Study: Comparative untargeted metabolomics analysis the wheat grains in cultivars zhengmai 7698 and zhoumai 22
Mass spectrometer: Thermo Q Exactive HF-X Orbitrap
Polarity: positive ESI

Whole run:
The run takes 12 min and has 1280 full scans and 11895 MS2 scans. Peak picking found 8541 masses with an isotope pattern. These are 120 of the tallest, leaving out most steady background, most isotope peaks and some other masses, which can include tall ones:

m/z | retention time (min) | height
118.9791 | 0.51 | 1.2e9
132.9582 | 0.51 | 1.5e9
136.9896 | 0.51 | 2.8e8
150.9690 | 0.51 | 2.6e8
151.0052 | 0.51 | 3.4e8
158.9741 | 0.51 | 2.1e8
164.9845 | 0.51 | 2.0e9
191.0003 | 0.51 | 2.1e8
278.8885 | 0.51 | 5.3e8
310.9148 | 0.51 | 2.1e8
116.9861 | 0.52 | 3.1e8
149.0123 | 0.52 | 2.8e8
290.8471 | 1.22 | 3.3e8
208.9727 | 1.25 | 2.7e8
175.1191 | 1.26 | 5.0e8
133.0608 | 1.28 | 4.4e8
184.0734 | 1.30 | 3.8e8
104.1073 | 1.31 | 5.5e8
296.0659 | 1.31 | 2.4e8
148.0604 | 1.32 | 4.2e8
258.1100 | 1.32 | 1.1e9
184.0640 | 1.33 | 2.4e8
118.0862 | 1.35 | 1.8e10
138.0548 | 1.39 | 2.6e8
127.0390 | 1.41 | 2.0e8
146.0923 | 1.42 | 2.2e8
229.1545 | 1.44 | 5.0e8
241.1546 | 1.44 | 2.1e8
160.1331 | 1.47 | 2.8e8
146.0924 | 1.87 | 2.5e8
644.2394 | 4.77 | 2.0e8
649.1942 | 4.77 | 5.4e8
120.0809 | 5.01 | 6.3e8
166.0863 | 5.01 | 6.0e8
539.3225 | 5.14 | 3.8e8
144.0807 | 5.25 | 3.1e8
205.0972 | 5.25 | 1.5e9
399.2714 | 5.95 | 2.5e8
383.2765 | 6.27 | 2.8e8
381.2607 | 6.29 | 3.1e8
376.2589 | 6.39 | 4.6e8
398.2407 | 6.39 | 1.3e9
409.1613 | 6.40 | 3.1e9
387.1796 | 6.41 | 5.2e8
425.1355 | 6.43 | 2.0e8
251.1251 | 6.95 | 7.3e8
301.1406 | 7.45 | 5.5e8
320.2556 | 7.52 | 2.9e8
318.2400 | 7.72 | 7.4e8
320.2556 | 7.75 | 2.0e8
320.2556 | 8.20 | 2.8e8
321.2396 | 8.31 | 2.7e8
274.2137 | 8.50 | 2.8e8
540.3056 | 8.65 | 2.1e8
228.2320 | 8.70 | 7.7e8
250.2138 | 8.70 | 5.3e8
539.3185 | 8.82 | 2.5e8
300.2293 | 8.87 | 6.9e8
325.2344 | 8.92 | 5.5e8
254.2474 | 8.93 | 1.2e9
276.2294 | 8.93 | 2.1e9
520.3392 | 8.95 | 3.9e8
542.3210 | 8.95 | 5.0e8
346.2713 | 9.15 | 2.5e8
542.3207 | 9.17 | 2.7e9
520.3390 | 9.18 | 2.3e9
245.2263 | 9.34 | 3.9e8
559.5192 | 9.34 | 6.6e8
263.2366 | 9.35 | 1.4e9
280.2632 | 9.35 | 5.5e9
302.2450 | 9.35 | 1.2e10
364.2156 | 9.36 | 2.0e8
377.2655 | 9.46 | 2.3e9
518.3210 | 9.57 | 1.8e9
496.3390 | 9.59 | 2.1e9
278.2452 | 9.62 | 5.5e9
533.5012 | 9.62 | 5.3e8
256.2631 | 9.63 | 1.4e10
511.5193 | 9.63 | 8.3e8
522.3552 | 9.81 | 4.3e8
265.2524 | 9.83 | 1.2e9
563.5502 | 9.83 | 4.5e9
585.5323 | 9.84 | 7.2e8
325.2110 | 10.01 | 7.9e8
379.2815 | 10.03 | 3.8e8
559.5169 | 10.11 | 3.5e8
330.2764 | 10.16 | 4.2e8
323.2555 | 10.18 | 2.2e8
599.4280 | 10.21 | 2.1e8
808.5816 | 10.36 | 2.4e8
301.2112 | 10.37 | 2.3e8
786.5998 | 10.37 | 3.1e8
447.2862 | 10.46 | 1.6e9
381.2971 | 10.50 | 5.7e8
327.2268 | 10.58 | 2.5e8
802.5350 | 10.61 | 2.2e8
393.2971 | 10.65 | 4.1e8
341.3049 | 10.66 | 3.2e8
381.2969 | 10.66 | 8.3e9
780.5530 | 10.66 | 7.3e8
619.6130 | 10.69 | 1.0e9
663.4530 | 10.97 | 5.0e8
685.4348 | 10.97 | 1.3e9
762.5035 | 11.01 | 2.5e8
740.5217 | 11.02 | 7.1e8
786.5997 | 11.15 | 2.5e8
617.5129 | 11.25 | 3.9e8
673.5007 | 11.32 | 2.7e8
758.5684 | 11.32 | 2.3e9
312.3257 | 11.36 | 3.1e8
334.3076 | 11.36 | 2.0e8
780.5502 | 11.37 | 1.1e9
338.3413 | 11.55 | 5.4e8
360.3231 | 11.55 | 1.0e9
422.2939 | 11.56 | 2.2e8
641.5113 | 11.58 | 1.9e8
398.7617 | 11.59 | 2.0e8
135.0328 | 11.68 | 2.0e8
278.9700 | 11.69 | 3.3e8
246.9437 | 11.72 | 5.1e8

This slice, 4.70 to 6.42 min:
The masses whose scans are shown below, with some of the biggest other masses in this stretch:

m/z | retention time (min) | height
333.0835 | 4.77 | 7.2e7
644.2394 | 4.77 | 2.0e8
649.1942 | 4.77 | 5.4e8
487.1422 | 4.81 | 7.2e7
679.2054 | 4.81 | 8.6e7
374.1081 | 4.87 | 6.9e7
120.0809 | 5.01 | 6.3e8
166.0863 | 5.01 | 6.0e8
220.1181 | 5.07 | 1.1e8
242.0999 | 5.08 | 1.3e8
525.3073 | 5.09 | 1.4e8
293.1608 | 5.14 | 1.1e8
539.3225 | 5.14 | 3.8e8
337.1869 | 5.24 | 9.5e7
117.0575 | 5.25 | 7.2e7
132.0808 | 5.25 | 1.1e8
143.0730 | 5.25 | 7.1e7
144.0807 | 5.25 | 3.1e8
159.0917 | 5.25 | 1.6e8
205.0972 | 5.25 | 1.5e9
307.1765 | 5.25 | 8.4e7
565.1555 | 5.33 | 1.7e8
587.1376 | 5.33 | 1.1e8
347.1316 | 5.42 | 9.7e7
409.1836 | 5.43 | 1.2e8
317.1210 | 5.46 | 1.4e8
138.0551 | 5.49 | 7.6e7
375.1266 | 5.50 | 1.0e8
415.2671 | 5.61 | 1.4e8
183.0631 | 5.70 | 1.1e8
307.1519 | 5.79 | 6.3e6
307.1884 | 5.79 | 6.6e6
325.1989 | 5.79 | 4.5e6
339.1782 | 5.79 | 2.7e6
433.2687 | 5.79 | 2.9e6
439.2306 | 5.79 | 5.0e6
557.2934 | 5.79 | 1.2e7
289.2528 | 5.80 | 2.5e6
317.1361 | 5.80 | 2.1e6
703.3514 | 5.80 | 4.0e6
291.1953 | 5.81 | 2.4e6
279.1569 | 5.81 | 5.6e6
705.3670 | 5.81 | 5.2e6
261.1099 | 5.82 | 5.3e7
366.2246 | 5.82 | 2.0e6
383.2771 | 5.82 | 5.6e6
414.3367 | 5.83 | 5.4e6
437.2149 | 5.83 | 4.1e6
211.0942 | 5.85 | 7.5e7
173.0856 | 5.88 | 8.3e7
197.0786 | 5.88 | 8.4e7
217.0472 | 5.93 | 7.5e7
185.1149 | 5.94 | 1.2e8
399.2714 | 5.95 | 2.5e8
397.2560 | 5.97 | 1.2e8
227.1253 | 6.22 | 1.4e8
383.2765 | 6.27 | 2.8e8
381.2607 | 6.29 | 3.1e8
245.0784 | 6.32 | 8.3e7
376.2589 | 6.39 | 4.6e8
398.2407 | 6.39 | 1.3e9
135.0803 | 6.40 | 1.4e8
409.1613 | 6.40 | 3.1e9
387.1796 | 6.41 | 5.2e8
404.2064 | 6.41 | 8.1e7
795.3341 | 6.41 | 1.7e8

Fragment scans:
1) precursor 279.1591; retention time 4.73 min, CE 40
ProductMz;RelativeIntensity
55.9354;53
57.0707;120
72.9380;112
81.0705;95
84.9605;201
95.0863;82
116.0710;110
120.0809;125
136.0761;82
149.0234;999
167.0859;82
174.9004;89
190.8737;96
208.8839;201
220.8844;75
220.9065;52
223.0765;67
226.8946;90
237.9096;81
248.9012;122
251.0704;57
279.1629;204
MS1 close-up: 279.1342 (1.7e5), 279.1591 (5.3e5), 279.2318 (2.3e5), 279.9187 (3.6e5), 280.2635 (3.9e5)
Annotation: Small ions: 120.0809 C8H10N+, 116.0710 C5H10NO2+, 95.0863 C7H11+, 81.0705 C6H9+, 57.0707 C4H9+. The spectrum may be mixed.

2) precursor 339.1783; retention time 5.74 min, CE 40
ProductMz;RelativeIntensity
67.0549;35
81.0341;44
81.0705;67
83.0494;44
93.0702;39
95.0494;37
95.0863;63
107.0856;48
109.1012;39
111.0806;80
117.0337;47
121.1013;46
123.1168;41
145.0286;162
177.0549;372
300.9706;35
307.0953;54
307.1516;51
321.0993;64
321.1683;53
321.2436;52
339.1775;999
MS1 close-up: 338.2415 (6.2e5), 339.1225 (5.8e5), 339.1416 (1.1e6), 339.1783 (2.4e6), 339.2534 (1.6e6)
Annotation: Best ion formula, uncertain: C16H28NaO6+. This ion alone may not settle the call. (p = 0.86) The spectrum may be mixed.
Peak assignments:
  m/z 67.0549 C5H7+
  m/z 81.0341 C5H5O+
  m/z 81.0705 C6H9+
  m/z 83.0494 C5H7O+
  m/z 93.0702 C7H9+
  m/z 95.0494 C6H7O+
  m/z 95.0863 C7H11+
  m/z 107.0856 C8H11+
  m/z 109.1012 C8H13+
  m/z 111.0806 C7H11O+
  m/z 117.0337 C8H5O+
  m/z 121.1013 C9H13+
  m/z 123.1168 C9H15+
  m/z 145.0286 C9H5O2+
  m/z 177.0549 C10H9O3+
  m/z 307.1516 C15H24NaO5+
  m/z 321.1683 C16H26NaO5+
  m/z 339.1775 C16H28NaO6+ (precursor)

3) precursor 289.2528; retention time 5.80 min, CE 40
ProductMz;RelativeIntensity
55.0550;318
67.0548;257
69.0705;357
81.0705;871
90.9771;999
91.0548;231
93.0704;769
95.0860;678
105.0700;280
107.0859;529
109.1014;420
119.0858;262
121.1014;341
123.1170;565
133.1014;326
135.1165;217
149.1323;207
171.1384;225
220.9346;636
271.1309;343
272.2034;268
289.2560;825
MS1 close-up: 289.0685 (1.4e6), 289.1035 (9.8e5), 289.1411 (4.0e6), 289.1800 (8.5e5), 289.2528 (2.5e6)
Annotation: Composition C20H33O+; not identified further. (p = 1.00) The spectrum may be mixed.
Peak assignments:
  m/z 55.0550 C4H7+
  m/z 67.0548 C5H7+
  m/z 69.0705 C5H9+
  m/z 81.0705 C6H9+
  m/z 91.0548 C7H7+
  m/z 93.0704 C7H9+
  m/z 95.0860 C7H11+
  m/z 105.0700 C8H9+
  m/z 107.0859 C8H11+
  m/z 109.1014 C8H13+
  m/z 119.0858 C9H11+
  m/z 121.1014 C9H13+
  m/z 123.1170 C9H15+
  m/z 133.1014 C10H13+
  m/z 135.1165 C10H15+
  m/z 149.1323 C11H17+
  m/z 289.2560 C20H33O+ (precursor)

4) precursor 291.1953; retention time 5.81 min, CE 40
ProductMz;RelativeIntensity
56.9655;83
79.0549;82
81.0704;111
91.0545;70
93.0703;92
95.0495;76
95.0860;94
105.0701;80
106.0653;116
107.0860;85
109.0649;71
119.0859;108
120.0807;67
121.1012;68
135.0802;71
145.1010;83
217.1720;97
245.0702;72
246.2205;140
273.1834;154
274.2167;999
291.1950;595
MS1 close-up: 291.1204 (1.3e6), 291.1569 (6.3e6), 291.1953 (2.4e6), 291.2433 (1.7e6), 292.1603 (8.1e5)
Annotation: Composition C18H27O3+; not identified further. The spectrum may be mixed.

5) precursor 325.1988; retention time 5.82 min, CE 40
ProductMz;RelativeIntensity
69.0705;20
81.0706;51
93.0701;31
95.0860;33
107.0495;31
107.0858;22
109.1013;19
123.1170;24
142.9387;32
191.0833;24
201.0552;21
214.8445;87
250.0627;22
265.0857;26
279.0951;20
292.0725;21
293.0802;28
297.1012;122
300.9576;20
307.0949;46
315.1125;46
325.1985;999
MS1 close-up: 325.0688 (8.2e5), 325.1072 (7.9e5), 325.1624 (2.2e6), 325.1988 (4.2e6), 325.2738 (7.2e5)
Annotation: Small ions: 123.1170 C9H15+, 109.1013 C8H13+, 107.0858 C8H11+, 107.0495 C7H7O+, 95.0860 C7H11+, 93.0701 C7H9+, 81.0706 C6H9+, 69.0705 C5H9+. The spectrum may be mixed.

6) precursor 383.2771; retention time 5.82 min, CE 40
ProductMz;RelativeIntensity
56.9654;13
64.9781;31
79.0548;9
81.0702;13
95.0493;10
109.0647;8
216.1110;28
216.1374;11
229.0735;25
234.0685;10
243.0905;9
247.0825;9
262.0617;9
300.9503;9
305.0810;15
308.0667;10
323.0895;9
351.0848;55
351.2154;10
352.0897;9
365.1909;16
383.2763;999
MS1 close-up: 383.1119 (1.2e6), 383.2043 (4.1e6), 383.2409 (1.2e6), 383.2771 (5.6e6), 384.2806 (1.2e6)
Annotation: Small ions: 95.0493 C6H7O+, 81.0702 C6H9+, 79.0548 C6H7+. The spectrum may be mixed.

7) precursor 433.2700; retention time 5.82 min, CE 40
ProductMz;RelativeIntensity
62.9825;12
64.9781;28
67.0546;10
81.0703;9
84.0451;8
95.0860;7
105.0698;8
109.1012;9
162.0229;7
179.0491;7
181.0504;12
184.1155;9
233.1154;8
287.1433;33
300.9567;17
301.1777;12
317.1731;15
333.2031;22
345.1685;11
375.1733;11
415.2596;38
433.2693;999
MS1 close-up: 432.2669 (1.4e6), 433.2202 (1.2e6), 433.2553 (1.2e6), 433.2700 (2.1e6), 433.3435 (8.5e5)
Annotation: Precursor loses H2O to 415.2596. Small ions: 109.1012 C8H13+, 105.0698 C8H9+, 95.0860 C7H11+, 84.0451 C4H6NO+, 81.0703 C6H9+, 67.0546 C5H7+. Often a marker: 84.0451 (glutamate or glutamine fragment); isomers are possible. The spectrum may be mixed.

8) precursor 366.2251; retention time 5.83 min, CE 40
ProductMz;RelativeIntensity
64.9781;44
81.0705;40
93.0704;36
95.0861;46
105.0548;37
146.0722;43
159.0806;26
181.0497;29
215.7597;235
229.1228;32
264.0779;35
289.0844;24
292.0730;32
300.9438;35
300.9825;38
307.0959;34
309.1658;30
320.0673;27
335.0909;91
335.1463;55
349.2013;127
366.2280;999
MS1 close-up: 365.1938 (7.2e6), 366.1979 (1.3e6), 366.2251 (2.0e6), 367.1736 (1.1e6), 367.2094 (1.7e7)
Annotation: Composition C18H33NNaO5+; not identified further. This ion alone may not settle the call.

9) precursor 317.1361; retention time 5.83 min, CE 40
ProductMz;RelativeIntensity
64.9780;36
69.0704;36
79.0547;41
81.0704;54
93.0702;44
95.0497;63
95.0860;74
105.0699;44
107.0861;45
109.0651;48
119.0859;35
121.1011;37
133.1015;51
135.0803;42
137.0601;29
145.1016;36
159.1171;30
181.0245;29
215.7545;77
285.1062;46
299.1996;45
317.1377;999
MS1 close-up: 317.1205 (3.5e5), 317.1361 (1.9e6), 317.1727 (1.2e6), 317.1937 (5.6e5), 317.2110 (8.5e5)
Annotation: Best ion formula, uncertain: C16H22NaO5+. (p = 0.57) The spectrum may be mixed.
Peak assignments:
  m/z 69.0704 C5H9+
  m/z 79.0547 C6H7+
  m/z 81.0704 C6H9+
  m/z 93.0702 C7H9+
  m/z 95.0497 C6H7O+
  m/z 95.0860 C7H11+
  m/z 105.0699 C8H9+
  m/z 107.0861 C8H11+
  m/z 109.0651 C7H9O+
  m/z 119.0859 C9H11+
  m/z 121.1011 C9H13+
  m/z 133.1015 C10H13+
  m/z 135.0803 C9H11O+
  m/z 137.0601 C8H9O2+
  m/z 145.1016 C11H13+
  m/z 159.1171 C12H15+
  m/z 317.1377 C16H22NaO5+ (precursor)

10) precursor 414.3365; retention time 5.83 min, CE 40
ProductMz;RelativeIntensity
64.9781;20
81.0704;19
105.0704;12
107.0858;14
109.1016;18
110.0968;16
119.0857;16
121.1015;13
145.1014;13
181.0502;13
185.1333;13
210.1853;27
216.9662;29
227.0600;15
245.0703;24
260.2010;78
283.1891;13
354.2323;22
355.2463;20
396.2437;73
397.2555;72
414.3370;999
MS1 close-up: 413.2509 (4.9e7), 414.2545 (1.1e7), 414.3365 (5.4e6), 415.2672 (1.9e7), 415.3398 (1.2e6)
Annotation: Best ion formula, uncertain: C27H44NO2+. The spectrum may be mixed.

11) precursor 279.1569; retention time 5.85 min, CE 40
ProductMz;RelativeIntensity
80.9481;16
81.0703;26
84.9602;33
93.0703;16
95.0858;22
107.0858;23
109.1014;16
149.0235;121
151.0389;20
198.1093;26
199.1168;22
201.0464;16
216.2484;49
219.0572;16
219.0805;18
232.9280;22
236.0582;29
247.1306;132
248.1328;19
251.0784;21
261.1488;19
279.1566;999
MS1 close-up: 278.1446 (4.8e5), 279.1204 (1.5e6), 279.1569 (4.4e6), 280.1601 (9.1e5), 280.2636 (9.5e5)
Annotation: Best ion formula, uncertain: C14H24NaO4+. This scan alone may not settle the call.

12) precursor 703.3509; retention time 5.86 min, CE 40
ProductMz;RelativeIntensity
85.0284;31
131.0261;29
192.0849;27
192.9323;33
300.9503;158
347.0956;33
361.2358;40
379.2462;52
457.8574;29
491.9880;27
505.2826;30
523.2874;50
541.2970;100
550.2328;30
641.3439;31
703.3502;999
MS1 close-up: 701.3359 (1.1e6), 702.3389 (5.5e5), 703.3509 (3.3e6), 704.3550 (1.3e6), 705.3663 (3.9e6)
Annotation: Precursor loses C6H10O5 to 541.2970, C6H12O6 to 523.2874, C12H20O10 to 379.2462. Small ions: 85.0284 C4H5O2+.

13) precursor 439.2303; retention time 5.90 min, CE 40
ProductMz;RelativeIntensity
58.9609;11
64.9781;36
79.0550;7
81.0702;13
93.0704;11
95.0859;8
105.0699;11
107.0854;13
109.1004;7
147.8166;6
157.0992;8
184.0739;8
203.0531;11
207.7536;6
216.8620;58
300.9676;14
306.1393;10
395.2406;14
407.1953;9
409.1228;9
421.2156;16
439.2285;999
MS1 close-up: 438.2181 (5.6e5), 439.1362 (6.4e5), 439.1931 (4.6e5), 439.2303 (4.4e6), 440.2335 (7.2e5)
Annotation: Precursor loses CO2 to 395.2406. Small ions: 107.0854 C8H11+, 105.0699 C8H9+, 95.0859 C7H11+, 93.0704 C7H9+, 81.0702 C6H9+, 79.0550 C6H7+.

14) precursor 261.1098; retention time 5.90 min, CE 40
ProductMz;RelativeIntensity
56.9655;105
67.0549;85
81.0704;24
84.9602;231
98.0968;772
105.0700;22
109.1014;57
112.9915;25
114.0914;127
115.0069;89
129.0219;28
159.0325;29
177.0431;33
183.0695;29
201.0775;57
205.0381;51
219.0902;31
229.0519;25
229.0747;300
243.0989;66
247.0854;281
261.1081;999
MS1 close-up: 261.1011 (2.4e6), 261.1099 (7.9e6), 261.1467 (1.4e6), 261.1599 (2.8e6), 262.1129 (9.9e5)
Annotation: Small ions: 109.1014 C8H13+, 98.0968 C6H12N+, 67.0549 C5H7+.

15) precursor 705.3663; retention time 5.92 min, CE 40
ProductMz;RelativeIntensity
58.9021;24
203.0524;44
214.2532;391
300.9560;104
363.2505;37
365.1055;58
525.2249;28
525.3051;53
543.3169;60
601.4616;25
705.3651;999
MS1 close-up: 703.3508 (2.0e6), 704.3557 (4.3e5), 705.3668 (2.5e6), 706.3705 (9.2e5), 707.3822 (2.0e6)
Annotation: Precursor loses C6H10O5 to 543.3169, C6H12O6 to 525.3051.

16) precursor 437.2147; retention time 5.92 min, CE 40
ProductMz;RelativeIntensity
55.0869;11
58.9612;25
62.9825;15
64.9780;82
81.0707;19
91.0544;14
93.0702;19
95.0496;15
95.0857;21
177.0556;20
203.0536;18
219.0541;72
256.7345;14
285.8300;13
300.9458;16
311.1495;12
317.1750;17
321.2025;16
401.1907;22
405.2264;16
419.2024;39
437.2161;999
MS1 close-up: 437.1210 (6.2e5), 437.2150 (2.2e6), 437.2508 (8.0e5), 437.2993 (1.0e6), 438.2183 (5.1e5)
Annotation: Composition C21H34NaO8+; not identified further. This scan alone may not settle the call. The spectrum may be mixed.

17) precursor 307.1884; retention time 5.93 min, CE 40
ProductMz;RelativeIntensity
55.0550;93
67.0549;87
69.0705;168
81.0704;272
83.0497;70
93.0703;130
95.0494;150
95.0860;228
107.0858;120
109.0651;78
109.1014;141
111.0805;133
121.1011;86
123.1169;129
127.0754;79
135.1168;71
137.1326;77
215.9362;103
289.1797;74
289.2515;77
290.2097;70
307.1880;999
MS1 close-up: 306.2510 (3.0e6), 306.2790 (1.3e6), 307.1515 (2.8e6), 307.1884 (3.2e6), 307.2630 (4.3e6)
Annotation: Small ions: 137.1326 C10H17+, 135.1168 C10H15+, 123.1169 C9H15+, 121.1011 C9H13+, 109.1014 C8H13+, 109.0651 C7H9O+, 107.0858 C8H11+, 95.0860 C7H11+, 95.0494 C6H7O+, 93.0703 C7H9+, 83.0497 C5H7O+, 81.0704 C6H9+, 69.0705 C5H9+, 67.0549 C5H7+, 55.0550 C4H7+. The spectrum may be mixed.

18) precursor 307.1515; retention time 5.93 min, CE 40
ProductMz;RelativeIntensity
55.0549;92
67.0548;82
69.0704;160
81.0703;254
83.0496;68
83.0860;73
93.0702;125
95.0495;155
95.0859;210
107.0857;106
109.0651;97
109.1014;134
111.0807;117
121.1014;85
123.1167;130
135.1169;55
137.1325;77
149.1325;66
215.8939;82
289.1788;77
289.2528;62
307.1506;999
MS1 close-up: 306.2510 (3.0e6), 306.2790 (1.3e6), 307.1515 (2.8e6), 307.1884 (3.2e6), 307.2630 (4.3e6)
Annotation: Ion C15H24NaO5+, likely [M+Na]+ of C15H24O5; structure open. (p = 0.73) The spectrum may be mixed.
Peak assignments:
  m/z 55.0549 C4H7+
  m/z 67.0548 C5H7+
  m/z 69.0704 C5H9+
  m/z 81.0703 C6H9+
  m/z 83.0496 C5H7O+
  m/z 83.0860 C6H11+
  m/z 93.0702 C7H9+
  m/z 95.0495 C6H7O+
  m/z 95.0859 C7H11+
  m/z 107.0857 C8H11+
  m/z 109.0651 C7H9O+
  m/z 109.1014 C8H13+
  m/z 111.0807 C7H11O+
  m/z 121.1014 C9H13+
  m/z 123.1167 C9H15+
  m/z 135.1169 C10H15+
  m/z 137.1325 C10H17+
  m/z 149.1325 C11H17+
  m/z 307.1506 C15H24NaO5+ (precursor)
Structure candidates for C15H24O5 [M+Na]+, most likely first:
  Dihydroartemisinin, CC1CCC2C(C)C(O)OC3OC4(C)CCC1C32OO4 8%
  CC1CCC2C(C)C(O)OC3OCC4(C)CC1C32OO4 3%
  not listed 89%

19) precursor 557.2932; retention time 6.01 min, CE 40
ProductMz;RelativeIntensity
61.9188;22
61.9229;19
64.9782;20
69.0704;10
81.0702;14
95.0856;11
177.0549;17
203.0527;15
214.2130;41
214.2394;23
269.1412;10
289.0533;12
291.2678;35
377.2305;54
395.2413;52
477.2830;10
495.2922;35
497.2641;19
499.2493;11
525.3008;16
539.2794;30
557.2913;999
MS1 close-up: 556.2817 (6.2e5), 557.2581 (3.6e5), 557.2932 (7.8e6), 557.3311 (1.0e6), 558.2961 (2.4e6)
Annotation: Ion C26H46NaO11+, likely [M+Na]+ of C26H46O11; structure open. (p = 0.88).
Peak assignments:
  m/z 69.0704 C5H9+
  m/z 81.0702 C6H9+
  m/z 95.0856 C7H11+
  m/z 177.0549 C10H9O3+
  m/z 203.0527 C6H12NaO6+
  m/z 289.0533 C9H14NaO9+
  m/z 377.2305 C20H34NaO5+
  m/z 395.2413 C20H36NaO6+
  m/z 477.2830 C25H42NaO7+
  m/z 495.2922 C25H44NaO8+
  m/z 557.2913 C26H46NaO11+ (precursor)

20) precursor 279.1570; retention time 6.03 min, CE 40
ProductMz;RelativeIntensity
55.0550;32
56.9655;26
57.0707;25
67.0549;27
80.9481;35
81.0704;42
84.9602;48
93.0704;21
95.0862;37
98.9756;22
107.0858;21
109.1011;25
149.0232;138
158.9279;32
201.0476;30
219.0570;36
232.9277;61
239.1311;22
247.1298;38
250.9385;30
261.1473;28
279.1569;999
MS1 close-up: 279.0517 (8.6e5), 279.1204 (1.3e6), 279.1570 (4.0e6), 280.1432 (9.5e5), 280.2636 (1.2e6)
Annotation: Best ion formula, uncertain: C14H24NaO4+. This spectrum alone may not be enough to confirm it.

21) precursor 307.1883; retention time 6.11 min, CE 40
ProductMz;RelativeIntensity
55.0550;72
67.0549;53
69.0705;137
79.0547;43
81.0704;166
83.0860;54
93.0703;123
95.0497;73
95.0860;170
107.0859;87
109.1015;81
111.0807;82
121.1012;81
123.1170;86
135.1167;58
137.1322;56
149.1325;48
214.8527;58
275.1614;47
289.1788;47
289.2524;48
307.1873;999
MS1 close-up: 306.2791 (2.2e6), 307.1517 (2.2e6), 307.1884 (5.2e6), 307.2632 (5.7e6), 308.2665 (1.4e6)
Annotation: Best ion formula, uncertain: C16H28NaO4+. Possibly formed in the source. (p = 0.89) The spectrum may be mixed.
Peak assignments:
  m/z 55.0550 C4H7+
  m/z 67.0549 C5H7+
  m/z 69.0705 C5H9+
  m/z 79.0547 C6H7+
  m/z 81.0704 C6H9+
  m/z 83.0860 C6H11+
  m/z 93.0703 C7H9+
  m/z 95.0497 C6H7O+
  m/z 95.0860 C7H11+
  m/z 107.0859 C8H11+
  m/z 109.1015 C8H13+
  m/z 111.0807 C7H11O+
  m/z 121.1012 C9H13+
  m/z 123.1170 C9H15+
  m/z 135.1167 C10H15+
  m/z 137.1322 C10H17+
  m/z 149.1325 C11H17+
  m/z 275.1614 C15H24NaO3+
  m/z 289.1788 C16H26NaO3+
  m/z 307.1873 C16H28NaO4+ (precursor)

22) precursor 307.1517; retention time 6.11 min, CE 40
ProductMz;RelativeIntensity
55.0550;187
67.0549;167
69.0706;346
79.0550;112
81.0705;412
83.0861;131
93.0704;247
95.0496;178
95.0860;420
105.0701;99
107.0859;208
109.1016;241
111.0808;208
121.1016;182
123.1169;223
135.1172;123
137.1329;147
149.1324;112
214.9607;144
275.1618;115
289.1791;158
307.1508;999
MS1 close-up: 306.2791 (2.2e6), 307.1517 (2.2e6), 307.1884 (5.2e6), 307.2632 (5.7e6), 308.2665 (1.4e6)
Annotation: Ion C15H24NaO5+, likely [M+Na]+ of C15H24O5; structure open. (p = 0.73) The spectrum may be mixed.
Peak assignments:
  m/z 55.0550 C4H7+
  m/z 67.0549 C5H7+
  m/z 69.0706 C5H9+
  m/z 79.0550 C6H7+
  m/z 81.0705 C6H9+
  m/z 83.0861 C6H11+
  m/z 93.0704 C7H9+
  m/z 95.0496 C6H7O+
  m/z 95.0860 C7H11+
  m/z 105.0701 C8H9+
  m/z 107.0859 C8H11+
  m/z 109.1016 C8H13+
  m/z 111.0808 C7H11O+
  m/z 121.1016 C9H13+
  m/z 123.1169 C9H15+
  m/z 135.1172 C10H15+
  m/z 137.1329 C10H17+
  m/z 149.1324 C11H17+
  m/z 307.1508 C15H24NaO5+ (precursor)
Structure candidates for C15H24O5 [M+Na]+, most likely first:
  Dihydroartemisinin, CC1CCC2C(C)C(O)OC3OC4(C)CCC1C32OO4 8%
  CC1CCC2C(C)C(O)OC3OCC4(C)CC1C32OO4 3%
  not listed 89%

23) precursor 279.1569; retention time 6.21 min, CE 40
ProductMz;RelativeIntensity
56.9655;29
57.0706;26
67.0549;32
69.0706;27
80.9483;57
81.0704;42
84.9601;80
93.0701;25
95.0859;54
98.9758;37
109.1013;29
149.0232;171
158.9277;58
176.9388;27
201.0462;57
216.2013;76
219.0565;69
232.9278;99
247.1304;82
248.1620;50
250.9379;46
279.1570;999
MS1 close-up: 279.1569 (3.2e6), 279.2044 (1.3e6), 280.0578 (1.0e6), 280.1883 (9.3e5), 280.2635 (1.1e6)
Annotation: Best ion formula, uncertain: C14H24NaO4+. The spectrum may be mixed.

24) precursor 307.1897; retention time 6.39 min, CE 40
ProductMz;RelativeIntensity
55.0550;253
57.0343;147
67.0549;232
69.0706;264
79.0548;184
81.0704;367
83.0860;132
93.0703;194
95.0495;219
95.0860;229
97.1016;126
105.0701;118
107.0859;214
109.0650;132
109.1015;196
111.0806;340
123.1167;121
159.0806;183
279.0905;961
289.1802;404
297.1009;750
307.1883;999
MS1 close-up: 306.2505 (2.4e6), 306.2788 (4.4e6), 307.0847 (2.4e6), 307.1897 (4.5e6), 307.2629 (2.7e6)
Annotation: Precursor loses H2O to 289.1802. Small ions: 123.1167 C9H15+, 111.0806 C7H11O+, 109.1015 C8H13+, 109.0650 C7H9O+, 107.0859 C8H11+, 105.0701 C8H9+, 97.1016 C7H13+, 95.0860 C7H11+, 95.0495 C6H7O+, 93.0703 C7H9+, 83.0860 C6H11+, 81.0704 C6H9+, 79.0548 C6H7+, 69.0706 C5H9+, 67.0549 C5H7+, 57.0343 C3H5O+, 55.0550 C4H7+. The spectrum may be mixed.

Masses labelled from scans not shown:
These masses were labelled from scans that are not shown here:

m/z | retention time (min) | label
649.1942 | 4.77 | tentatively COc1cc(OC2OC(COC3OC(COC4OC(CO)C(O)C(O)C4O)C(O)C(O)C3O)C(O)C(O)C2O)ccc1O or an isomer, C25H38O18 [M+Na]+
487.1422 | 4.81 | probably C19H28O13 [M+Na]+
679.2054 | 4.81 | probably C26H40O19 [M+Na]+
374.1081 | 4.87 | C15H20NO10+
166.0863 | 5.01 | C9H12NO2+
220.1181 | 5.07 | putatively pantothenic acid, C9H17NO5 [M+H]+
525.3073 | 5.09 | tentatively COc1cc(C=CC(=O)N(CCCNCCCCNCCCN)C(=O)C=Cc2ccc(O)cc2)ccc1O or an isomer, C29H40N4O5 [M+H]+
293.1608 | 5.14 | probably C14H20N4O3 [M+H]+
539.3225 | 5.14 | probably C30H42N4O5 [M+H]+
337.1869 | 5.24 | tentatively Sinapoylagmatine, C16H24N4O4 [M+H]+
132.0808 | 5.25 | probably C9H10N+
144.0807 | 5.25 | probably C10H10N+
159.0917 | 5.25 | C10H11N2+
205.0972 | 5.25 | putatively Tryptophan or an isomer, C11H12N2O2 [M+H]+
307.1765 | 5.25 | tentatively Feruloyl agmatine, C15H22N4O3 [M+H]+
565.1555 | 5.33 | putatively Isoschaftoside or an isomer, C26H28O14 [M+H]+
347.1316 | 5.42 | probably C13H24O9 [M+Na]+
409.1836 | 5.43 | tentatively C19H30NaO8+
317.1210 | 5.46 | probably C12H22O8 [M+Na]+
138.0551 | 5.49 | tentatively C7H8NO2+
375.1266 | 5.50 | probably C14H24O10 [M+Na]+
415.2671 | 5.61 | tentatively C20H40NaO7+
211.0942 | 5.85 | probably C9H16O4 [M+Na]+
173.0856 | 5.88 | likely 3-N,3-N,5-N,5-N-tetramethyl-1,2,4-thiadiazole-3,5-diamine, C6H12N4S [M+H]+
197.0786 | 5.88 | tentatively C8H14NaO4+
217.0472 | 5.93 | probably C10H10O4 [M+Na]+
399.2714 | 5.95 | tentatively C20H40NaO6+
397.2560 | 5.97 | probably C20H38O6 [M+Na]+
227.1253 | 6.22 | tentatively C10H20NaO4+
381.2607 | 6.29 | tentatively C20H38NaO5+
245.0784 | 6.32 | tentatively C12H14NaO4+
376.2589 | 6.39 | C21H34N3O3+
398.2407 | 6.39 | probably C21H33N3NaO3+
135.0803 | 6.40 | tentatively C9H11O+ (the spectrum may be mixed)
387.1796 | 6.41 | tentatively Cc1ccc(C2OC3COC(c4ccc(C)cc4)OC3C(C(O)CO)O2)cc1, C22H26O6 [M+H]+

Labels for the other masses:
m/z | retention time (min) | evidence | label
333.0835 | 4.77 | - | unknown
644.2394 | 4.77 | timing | probably [M+NH4]+ of the molecule that gives 649.1942 (C25H38O18)
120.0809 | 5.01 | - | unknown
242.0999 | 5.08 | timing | probably [M+Na]+ of the molecule that gives 220.1181 (putatively pantothenic acid)
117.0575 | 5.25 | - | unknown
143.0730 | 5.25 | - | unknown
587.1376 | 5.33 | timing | probably [M+Na]+ of the molecule that gives 565.1555 (putatively Isoschaftoside or an isomer)
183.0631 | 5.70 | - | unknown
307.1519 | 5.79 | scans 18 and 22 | probably C15H24O5 [M+Na]+ (the spectrum may be mixed)
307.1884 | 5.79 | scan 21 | tentatively C16H28NaO4+ (the spectrum may be mixed)
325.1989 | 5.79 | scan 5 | unknown
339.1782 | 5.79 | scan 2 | tentatively C16H28NaO6+ (the spectrum may be mixed)
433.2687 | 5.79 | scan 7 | unknown
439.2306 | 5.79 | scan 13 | unknown
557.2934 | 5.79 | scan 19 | probably C26H46O11 [M+Na]+
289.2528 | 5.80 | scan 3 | C20H33O+ (the spectrum may be mixed)
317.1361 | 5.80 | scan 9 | tentatively C16H22NaO5+ (the spectrum may be mixed)
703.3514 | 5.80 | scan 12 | unknown
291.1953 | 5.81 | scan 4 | probably C18H27O3+ (the spectrum may be mixed)
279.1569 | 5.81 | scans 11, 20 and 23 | tentatively C14H24NaO4+
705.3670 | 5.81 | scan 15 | unknown
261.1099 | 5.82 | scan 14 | unknown
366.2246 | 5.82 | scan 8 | probably C18H33NNaO5+
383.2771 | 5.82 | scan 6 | unknown
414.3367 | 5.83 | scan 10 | tentatively C27H44NO2+ (the spectrum may be mixed)
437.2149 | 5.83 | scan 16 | probably C21H34NaO8+ (the spectrum may be mixed)
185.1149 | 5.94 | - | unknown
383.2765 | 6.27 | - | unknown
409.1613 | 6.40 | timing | probably [M+Na]+ of the molecule that gives 387.1796 (C22H26O6)
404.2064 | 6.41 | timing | probably [M+NH4]+ of the molecule that gives 387.1796 (C22H26O6)
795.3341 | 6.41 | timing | probably [2M+Na]+ of the molecule that gives 387.1796 (C22H26O6)

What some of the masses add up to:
- At 4.77 min, 2 masses probably come from one molecule, tentatively COc1cc(OC2OC(COC3OC(COC4OC(CO)C(O)C(O)C4O)C(O)C(O)C3O)C(O)C(O)C2O)ccc1O or an isomer (C25H38O18): 649.1942 [M+Na]+ and 644.2394 [M+NH4]+.
- At 5.07 min, 2 masses probably come from one molecule, putatively pantothenic acid (C9H17NO5): 220.1181 [M+H]+ and 242.0999 [M+Na]+.
- At 5.33 min, 2 masses probably come from one molecule, putatively Isoschaftoside or an isomer (C26H28O14): 565.1555 [M+H]+ and 587.1376 [M+Na]+.
- At 6.41 min, 4 masses probably come from one molecule, tentatively Cc1ccc(C2OC3COC(c4ccc(C)cc4)OC3C(C(O)CO)O2)cc1 (C22H26O6): 387.1796 [M+H]+, 409.1613 [M+Na]+, 404.2064 [M+NH4]+ and 795.3341 [2M+Na]+.